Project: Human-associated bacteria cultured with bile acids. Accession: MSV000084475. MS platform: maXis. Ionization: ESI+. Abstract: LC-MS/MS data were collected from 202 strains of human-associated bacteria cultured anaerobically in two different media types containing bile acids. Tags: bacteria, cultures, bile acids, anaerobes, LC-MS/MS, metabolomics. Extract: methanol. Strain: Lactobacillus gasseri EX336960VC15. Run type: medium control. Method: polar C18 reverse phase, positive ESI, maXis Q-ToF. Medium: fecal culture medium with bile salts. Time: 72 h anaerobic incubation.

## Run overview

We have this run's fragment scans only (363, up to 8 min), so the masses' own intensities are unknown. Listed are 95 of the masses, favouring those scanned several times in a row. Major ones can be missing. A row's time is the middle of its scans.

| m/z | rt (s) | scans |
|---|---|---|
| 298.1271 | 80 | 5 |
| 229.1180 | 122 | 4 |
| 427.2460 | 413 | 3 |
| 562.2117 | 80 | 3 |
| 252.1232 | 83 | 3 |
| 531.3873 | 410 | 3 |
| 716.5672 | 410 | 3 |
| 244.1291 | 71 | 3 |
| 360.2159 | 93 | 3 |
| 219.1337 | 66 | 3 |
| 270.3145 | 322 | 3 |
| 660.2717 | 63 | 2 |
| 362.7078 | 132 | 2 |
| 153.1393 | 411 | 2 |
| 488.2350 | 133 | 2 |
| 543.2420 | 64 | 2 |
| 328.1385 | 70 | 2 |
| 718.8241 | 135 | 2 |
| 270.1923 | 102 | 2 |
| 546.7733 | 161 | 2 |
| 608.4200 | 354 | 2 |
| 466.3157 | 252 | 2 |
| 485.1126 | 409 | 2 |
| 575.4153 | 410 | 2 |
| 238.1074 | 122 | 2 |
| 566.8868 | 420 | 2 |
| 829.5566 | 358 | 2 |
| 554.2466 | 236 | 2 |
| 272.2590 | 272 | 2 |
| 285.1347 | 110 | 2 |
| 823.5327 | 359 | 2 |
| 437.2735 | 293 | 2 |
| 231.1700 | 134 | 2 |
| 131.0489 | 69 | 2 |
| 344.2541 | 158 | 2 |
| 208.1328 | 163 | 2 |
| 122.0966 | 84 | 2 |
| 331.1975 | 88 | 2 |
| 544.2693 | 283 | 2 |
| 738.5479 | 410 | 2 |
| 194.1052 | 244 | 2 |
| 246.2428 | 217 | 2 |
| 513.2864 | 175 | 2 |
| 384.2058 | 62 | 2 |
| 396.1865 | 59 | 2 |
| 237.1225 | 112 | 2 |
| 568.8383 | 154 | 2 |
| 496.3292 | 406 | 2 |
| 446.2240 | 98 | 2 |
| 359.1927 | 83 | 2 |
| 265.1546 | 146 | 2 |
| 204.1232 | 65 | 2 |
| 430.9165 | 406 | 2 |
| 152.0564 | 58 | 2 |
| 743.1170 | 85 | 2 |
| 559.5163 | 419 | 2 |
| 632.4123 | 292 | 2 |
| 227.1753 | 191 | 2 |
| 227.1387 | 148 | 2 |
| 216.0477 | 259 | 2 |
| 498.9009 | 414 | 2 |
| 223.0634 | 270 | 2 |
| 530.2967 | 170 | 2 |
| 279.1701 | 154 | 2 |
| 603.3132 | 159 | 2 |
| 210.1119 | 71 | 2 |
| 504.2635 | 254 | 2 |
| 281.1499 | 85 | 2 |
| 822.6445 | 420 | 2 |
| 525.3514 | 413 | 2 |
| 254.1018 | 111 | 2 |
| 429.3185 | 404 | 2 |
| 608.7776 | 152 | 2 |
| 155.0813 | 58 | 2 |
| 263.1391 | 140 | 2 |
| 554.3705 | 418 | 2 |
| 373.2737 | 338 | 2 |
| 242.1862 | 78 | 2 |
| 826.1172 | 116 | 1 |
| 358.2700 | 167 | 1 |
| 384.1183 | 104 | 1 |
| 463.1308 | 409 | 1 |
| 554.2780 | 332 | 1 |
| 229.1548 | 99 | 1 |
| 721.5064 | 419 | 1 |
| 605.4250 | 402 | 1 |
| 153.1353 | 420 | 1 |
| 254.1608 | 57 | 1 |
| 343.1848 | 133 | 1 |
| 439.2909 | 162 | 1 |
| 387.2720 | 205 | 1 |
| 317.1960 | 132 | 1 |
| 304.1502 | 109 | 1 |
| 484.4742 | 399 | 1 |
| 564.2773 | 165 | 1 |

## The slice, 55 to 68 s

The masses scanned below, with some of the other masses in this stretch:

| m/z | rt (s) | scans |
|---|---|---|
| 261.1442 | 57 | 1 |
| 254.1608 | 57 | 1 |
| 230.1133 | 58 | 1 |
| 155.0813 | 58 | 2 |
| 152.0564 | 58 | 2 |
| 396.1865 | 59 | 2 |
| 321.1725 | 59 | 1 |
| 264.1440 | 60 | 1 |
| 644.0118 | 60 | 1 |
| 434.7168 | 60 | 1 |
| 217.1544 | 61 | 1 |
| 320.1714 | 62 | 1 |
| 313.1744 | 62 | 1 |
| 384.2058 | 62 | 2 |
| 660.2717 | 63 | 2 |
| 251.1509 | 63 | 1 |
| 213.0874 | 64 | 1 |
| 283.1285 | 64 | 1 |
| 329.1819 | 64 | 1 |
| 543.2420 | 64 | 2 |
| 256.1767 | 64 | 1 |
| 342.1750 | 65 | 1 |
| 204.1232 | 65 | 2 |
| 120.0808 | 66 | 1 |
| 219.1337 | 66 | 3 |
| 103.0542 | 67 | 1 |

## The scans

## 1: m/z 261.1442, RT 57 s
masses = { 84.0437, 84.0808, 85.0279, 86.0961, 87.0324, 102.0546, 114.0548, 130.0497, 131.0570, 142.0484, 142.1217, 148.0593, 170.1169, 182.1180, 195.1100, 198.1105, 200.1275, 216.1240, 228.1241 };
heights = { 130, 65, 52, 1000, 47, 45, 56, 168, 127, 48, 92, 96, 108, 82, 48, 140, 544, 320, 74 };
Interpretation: Ion C11H21N2O5+, likely [M+H]+ of C11H20N2O5; structure open. Likely class: Carboxylic acids and derivatives.
Peak formulas, by exact mass:
- 84.0437 C4H6NO+
- 84.0808 C5H10N+
- 85.0279 C4H5O2+
- 86.0961 C5H12N+
- 102.0546 C4H8NO2+
- 114.0548 C5H8NO2+
- 130.0497 C5H8NO3+
- 142.1217 C8H16NO+
- 170.1169 C9H16NO2+ loss of C2H5NO3
- 182.1180 C10H16NO2+ loss of CH5NO3
- 200.1275 C10H18NO3+ loss of CH3NO2
- 216.1240 C10H18NO4+ loss of CH3NO

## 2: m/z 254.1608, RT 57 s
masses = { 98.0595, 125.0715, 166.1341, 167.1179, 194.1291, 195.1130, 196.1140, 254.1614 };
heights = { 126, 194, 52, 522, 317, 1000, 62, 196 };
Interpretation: Tentatively Verpacamide A, NC(N)=NCCCC1NC(=O)C2CCCN2C1=O or a related isomer (C11H19N5O2, [M+H]+). Likely class: Carboxylic acids and derivatives.
Peak formulas, by exact mass:
- 98.0595 C5H8NO+
- 125.0715 C6H9N2O+
- 166.1341 C9H16N3+ loss of C2H4N2O2
- 167.1179 C9H15N2O+ loss of C2H5N3O
- 194.1291 C10H16N3O+ loss of CH4N2O
- 195.1130 C10H15N2O2+ loss of CH5N3
- 254.1614 C11H20N5O2+ (precursor)

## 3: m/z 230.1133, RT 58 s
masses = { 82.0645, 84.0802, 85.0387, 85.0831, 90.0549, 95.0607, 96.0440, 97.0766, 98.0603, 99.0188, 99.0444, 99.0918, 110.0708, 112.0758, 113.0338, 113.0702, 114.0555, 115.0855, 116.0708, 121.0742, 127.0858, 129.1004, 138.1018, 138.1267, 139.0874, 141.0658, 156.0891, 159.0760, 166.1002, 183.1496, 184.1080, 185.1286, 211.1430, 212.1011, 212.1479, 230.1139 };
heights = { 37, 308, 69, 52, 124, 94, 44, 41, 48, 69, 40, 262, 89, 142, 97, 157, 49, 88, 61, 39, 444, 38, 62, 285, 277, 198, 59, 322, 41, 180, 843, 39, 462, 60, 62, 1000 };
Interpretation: Ion C9H16N3O4+, likely [M+H]+ of C9H15N3O4; structure open.
Structure candidates for C9H15N3O4 [M+H]+, most likely first:
- C=C(NC(=O)C(C)N)C(=O)NC(C)C(=O)O (in silico): 0.10
- something else: 0.90
Peak formulas, by exact mass:
- 82.0645 C5H8N+
- 84.0802 C5H10N+
- 85.0387 C3H5N2O+
- 90.0549 C3H8NO2+
- 95.0607 C5H7N2+
- 96.0440 C5H6NO+
- 97.0766 C5H9N2+
- 98.0603 C5H8NO+
- 99.0188 C3H3N2O2+
- 99.0444 C5H7O2+
- 99.0918 C5H11N2+
- 110.0708 C5H8N3+
- 112.0758 C6H10NO+
- 113.0338 C4H5N2O2+
- 113.0702 C5H9N2O+
- 114.0555 C5H8NO2+
- 116.0708 C5H10NO2+
- 127.0858 C6H11N2O+
- 138.1018 C7H12N3+ loss of C2H4O4
- 139.0874 C7H11N2O+ loss of C2H5NO3
- 141.0658 C6H9N2O2+ loss of C3H7NO2
- 159.0760 C6H11N2O3+ loss of C3H5NO
- 184.1080 C8H14N3O2+ loss of CH2O2
- 230.1139 C9H16N3O4+ (precursor)

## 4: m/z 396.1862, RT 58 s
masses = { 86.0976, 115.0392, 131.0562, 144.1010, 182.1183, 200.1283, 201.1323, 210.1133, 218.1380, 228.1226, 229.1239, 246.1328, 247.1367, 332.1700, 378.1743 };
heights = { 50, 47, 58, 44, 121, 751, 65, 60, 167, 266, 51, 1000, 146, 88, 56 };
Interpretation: Ion C16H30NO10+, likely [M+H]+ of C16H29NO10; structure open.
Peak formulas, by exact mass:
- 115.0392 C5H7O3+
- 144.1010 C7H14NO2+
- 182.1183 C10H16NO2+
- 200.1283 C10H18NO3+
- 210.1133 C11H16NO3+
- 218.1380 C10H20NO4+
- 228.1226 C11H18NO4+
- 246.1328 C11H20NO5+
- 332.1700 C15H26NO7+ loss of CH2O2 + H2O
- 378.1743 C16H28NO9+ loss of H2O

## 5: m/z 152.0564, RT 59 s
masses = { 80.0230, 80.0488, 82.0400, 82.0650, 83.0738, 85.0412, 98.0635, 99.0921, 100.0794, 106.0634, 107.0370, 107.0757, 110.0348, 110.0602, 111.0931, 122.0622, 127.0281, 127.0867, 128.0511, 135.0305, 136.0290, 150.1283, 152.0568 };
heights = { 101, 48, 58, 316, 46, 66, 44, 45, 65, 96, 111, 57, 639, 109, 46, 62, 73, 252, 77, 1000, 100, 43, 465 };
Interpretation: Composition C5H6N5O+; not identified further. A better scan would help confirm this.
Peak formulas, by exact mass:
- 82.0400 C3H4N3+ loss of C2H2N2O
- 110.0348 C4H4N3O+ loss of CH2N2
- 135.0305 C5H3N4O+ loss of NH3
- 152.0568 C5H6N5O+ (precursor)

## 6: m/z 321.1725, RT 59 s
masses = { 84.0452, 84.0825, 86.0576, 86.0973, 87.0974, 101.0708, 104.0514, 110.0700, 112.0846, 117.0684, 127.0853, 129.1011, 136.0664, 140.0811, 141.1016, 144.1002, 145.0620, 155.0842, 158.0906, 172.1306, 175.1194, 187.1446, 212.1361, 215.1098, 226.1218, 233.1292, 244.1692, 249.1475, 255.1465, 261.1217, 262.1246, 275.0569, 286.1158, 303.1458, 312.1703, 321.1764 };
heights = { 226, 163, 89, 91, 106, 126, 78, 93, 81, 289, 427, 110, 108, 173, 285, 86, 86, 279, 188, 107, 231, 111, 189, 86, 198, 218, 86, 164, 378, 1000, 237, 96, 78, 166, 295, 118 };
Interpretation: Fragments with one fitting formula: 140.0811 C6H10N3O+, 101.0708 C4H9N2O+, 86.0973 C5H12N+, 84.0452 C4H6NO+.

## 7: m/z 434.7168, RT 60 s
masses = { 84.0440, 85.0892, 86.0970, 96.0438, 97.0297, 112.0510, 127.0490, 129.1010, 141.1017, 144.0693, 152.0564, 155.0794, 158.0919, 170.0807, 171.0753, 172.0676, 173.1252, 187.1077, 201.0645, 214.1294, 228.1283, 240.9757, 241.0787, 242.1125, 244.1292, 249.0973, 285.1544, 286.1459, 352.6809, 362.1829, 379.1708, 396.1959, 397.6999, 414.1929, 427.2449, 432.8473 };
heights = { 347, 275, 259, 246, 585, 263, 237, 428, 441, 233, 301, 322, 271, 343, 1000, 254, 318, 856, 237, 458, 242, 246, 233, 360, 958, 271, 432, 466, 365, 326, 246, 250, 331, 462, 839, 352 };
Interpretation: Fragments with one fitting formula: 158.0919 C6H12N3O2+, 86.0970 C5H12N+, 84.0440 C4H6NO+.

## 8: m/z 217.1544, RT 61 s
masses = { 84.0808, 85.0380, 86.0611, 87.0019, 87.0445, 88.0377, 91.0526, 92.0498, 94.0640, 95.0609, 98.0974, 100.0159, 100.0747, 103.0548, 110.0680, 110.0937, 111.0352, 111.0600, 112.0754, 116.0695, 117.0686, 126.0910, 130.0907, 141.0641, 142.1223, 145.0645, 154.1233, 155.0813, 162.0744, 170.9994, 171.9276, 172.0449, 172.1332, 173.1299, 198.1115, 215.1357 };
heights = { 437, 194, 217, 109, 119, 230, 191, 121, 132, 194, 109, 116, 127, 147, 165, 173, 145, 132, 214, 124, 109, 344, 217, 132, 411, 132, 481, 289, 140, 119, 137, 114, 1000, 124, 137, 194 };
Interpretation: Best ion formula, uncertain: C10H21N2O3+. Likely class: Carboxylic acids and derivatives.
Peak formulas, by exact mass:
- 84.0808 C5H10N+
- 87.0445 C4H7O2+
- 92.0498 C6H6N+
- 95.0609 C5H7N2+
- 100.0747 C5H10NO+
- 103.0548 C8H7+
- 112.0754 C6H10NO+
- 126.0910 C7H12NO+ loss of C3H9NO2
- 142.1223 C8H16NO+ loss of C2H5NO2
- 154.1233 C9H16NO+ loss of CH5NO2
- 155.0813 C7H11N2O2+
- 172.1332 C9H18NO2+ loss of CH3NO

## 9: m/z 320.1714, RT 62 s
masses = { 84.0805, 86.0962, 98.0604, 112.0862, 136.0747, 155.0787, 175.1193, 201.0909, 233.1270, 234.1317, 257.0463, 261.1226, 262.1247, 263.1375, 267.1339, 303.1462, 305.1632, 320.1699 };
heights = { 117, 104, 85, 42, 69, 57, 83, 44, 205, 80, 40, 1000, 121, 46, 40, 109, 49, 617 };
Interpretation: Best ion formula, uncertain: C15H22N5O3+.
Structure candidates for C15H21N5O3 [M+H]+, most likely first:
- N=C(N)NCCCC1NC(=O)C(Cc2ccc(O)cc2)NC1=O: 0.31
- something else: 0.69
Peak formulas, by exact mass:
- 84.0805 C5H10N+
- 86.0962 C5H12N+
- 98.0604 C5H8NO+
- 112.0862 C5H10N3+
- 175.1193 C6H15N4O2+
- 261.1226 C14H17N2O3+ loss of CH5N3
- 303.1462 C15H19N4O3+ loss of NH3
- 320.1699 C15H22N5O3+ (precursor)

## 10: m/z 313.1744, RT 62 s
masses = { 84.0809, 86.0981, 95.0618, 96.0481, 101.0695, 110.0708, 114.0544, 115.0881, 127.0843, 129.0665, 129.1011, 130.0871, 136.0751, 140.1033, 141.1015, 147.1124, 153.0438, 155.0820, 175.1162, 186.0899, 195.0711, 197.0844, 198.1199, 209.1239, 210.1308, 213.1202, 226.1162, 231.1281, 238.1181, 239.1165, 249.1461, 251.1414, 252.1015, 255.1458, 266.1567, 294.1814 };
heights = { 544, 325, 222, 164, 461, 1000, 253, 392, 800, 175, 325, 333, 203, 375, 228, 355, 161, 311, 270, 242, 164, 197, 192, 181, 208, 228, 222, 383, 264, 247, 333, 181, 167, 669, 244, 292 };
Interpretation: Fragments with one fitting formula: 147.1124 C6H15N2O2+, 130.0871 C6H12NO2+, 114.0544 C5H8NO2+, 110.0708 C5H8N3+, 84.0809 C5H10N+.

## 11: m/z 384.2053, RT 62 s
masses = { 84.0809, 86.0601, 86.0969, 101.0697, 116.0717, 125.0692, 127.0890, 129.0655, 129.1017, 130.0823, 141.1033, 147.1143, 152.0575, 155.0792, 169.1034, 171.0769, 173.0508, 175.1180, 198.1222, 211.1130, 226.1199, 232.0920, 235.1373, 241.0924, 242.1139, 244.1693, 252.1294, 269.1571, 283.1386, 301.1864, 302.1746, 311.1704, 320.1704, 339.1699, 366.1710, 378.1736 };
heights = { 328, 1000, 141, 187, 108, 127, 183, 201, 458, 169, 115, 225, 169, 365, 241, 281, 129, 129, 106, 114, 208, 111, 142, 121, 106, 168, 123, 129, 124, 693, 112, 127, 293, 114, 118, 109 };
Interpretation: Fragments with one fitting formula: 129.0655 C5H9N2O2+, 86.0969 C5H12N+, 86.0601 C4H8NO+, 84.0809 C5H10N+.

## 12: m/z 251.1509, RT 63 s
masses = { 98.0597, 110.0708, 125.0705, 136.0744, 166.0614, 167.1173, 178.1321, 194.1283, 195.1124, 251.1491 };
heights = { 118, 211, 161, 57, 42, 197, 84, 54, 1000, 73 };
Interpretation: Ion C12H19N4O2+, likely [M+H]+ of C12H18N4O2; structure open. Likely class: Carboxylic acids and derivatives.
Structure candidates for C12H18N4O2 [M+H]+, most likely first:
- Cyclo(histidyl-leucyl), CC(C)CC1NC(=O)C(Cc2cnc[nH]2)NC1=O: 0.37
- something else: 0.63
Peak formulas, by exact mass:
- 98.0597 C5H8NO+
- 110.0708 C5H8N3+
- 125.0705 C6H9N2O+
- 166.0614 C7H8N3O2+ loss of C5H11N
- 167.1173 C9H15N2O+ loss of C3H4N2O
- 194.1283 C10H16N3O+ loss of C2H3NO
- 195.1124 C10H15N2O2+ loss of C2H4N2
- 251.1491 C12H19N4O2+ (precursor)

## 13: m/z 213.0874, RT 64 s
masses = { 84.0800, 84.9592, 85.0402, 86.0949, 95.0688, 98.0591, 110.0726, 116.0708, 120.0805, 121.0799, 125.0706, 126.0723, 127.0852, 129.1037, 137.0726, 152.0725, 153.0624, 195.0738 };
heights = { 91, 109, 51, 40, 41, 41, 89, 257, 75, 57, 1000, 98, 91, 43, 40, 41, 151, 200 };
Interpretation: Ion C9H13N2O4+, likely [M+H]+ of C9H12N2O4; structure open. A better scan would help confirm this.
Structure candidates for C9H12N2O4 [M+H]+, most likely first:
- O=C(O)CC1NC(=O)C2CCCN2C1=O: 0.16
- something else: 0.84
Peak formulas, by exact mass:
- 84.0800 C5H10N+
- 85.0402 C3H5N2O+
- 98.0591 C5H8NO+
- 116.0708 C5H10NO2+ loss of C4H3NO2
- 120.0805 C8H10N+ loss of CH3NO4
- 125.0706 C6H9N2O+ loss of C3H4O3

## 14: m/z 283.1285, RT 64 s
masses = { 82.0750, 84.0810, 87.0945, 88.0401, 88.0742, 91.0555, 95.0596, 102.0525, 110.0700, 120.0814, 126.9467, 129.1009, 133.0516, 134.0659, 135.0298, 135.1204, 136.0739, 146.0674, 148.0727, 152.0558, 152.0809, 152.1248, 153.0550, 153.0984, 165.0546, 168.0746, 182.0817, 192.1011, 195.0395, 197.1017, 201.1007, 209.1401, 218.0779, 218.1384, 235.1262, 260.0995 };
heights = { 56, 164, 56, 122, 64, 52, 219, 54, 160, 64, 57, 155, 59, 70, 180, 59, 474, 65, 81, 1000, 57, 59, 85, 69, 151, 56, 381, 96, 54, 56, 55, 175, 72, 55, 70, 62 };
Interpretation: Ion C13H19N2O5+, likely [M+H]+ of C13H18N2O5; structure open. Likely class: Carboxylic acids and derivatives. A better scan would help confirm this.
Structure candidates for C13H18N2O5 [M+H]+, most likely first:
- Thr-Tyr, CC(O)C(N)C(=O)NC(Cc1ccc(O)cc1)C(=O)O: 0.17
- something else: 0.83
Peak formulas, by exact mass:
- 84.0810 C5H10N+
- 88.0401 C3H6NO2+
- 95.0596 C5H7N2+
- 120.0814 C8H10N+
- 152.0558 C4H10NO5+
- 153.0550 C8H9O3+
- 165.0546 C9H9O3+
- 182.0817 C9H12NO3+
- 192.1011 C11H14NO2+ loss of C2H5NO3
- 195.0395 C8H7N2O4+ loss of C5H12O
- 209.1401 C12H19NO2+•

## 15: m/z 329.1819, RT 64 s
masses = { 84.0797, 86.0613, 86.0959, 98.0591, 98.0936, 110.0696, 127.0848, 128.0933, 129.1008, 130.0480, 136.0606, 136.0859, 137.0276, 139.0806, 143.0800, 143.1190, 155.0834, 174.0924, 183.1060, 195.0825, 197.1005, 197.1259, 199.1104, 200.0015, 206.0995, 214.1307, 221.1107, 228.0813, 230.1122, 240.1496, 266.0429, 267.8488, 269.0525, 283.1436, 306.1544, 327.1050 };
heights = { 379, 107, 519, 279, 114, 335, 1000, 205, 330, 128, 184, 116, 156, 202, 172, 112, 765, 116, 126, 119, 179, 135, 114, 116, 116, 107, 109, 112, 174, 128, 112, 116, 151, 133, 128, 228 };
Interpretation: Best ion formula, uncertain: C14H25N4O5+. A better scan would help confirm this.

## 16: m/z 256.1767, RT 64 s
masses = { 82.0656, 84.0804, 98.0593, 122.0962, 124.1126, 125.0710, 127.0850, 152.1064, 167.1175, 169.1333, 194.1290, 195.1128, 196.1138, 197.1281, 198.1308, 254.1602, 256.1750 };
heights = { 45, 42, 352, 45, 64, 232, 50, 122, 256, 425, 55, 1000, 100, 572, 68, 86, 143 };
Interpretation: Best ion formula, uncertain: C11H22N5O2+. Likely class: Carboxylic acids and derivatives.
Structure candidates for C11H21N5O2 [M+H]+, most likely first:
- CC(C)C1NC(=O)C(CCCNC(=N)N)NC1=O (in silico): 0.16
- something else: 0.84
Peak formulas, by exact mass:
- 82.0656 C5H8N+
- 84.0804 C5H10N+
- 98.0593 C5H8NO+
- 122.0962 C8H12N+
- 124.1126 C8H14N+
- 125.0710 C6H9N2O+
- 152.1064 C9H14NO+
- 167.1175 C9H15N2O+ loss of C2H7N3O
- 169.1333 C9H17N2O+ loss of C2H5N3O
- 194.1290 C10H16N3O+ loss of CH6N2O
- 195.1128 C10H15N2O2+ loss of CH7N3
- 197.1281 C10H17N2O2+ loss of CH5N3
- 256.1750 C11H22N5O2+ (precursor)

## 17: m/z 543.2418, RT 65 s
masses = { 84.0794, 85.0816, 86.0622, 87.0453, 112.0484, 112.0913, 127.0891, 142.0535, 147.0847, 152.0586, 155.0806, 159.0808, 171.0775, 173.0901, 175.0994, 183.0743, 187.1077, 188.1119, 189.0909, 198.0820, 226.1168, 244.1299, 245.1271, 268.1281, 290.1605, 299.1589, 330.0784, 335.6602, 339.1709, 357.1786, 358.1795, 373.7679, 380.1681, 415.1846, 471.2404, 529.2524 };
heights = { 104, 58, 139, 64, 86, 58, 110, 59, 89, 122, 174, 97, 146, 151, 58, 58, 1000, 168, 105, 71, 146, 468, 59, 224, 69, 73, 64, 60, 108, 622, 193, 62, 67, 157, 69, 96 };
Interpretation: Ion C22H35N6O10+, likely [M+H]+ of C22H34N6O10; structure open. A better scan would help confirm this.
Peak formulas, by exact mass:
- 152.0586 C7H8N2O2+•
- 155.0806 C7H11N2O2+
- 159.0808 C11H11O+
- 187.1077 C8H15N2O3+
- 189.0909 C12H13O2+
- 244.1299 C10H18N3O4+
- 339.1709 C20H23N2O3+

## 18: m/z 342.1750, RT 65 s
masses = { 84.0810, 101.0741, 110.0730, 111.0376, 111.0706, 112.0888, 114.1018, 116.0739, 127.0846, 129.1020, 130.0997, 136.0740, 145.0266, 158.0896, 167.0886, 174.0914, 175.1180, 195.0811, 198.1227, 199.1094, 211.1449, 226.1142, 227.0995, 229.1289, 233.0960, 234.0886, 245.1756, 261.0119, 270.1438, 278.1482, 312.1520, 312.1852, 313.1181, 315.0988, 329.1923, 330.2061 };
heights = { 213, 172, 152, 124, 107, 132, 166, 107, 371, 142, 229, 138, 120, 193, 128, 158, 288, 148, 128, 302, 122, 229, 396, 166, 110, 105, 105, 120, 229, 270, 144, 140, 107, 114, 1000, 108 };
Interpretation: Fragments with one fitting formula: 114.1018 C5H12N3+, 84.0810 C5H10N+.

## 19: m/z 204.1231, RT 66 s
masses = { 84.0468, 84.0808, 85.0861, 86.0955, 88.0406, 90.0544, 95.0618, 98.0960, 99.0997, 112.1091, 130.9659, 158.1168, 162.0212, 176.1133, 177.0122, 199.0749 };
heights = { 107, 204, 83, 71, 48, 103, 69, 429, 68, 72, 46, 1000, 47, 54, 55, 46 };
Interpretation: Composition C9H18NO4+; not identified further. Likely class: Carboxylic acids and derivatives. A better scan would help confirm this.
Peak formulas, by exact mass:
- 84.0808 C5H10N+
- 86.0955 C5H12N+
- 90.0544 C3H8NO2+
- 98.0960 C6H12N+
- 158.1168 C8H16NO2+ loss of CH2O2

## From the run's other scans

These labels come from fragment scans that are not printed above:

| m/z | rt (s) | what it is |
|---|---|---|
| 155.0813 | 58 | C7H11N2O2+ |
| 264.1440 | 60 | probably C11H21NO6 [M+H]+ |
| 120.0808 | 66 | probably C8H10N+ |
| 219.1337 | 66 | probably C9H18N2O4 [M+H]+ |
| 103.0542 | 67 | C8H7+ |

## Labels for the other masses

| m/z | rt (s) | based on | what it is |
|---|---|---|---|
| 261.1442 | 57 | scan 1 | probably C11H20N2O5 [M+H]+ |
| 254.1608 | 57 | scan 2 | tentatively Verpacamide A or an isomer, C11H19N5O2 [M+H]+ |
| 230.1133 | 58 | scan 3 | probably C9H15N3O4 [M+H]+ |
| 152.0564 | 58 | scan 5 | probably C5H6N5O+ |
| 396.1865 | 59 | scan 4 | probably C16H29NO10 [M+H]+ |
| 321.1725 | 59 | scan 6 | not assigned |
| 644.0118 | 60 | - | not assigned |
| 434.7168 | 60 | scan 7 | not assigned |
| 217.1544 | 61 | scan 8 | tentatively C10H21N2O3+ |
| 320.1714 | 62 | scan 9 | tentatively C15H22N5O3+ |
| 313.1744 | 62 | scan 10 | not assigned |
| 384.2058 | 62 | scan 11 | not assigned |
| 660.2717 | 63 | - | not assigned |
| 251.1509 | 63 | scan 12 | probably C12H18N4O2 [M+H]+ |
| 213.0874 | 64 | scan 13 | probably C9H12N2O4 [M+H]+ |
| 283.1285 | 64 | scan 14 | probably C13H18N2O5 [M+H]+ |
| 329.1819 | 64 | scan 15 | tentatively C14H25N4O5+ |
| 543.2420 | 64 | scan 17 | probably C22H34N6O10 [M+H]+ |
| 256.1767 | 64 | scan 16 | tentatively C11H22N5O2+ |
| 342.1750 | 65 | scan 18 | not assigned |
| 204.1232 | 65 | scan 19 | probably C9H18NO4+ |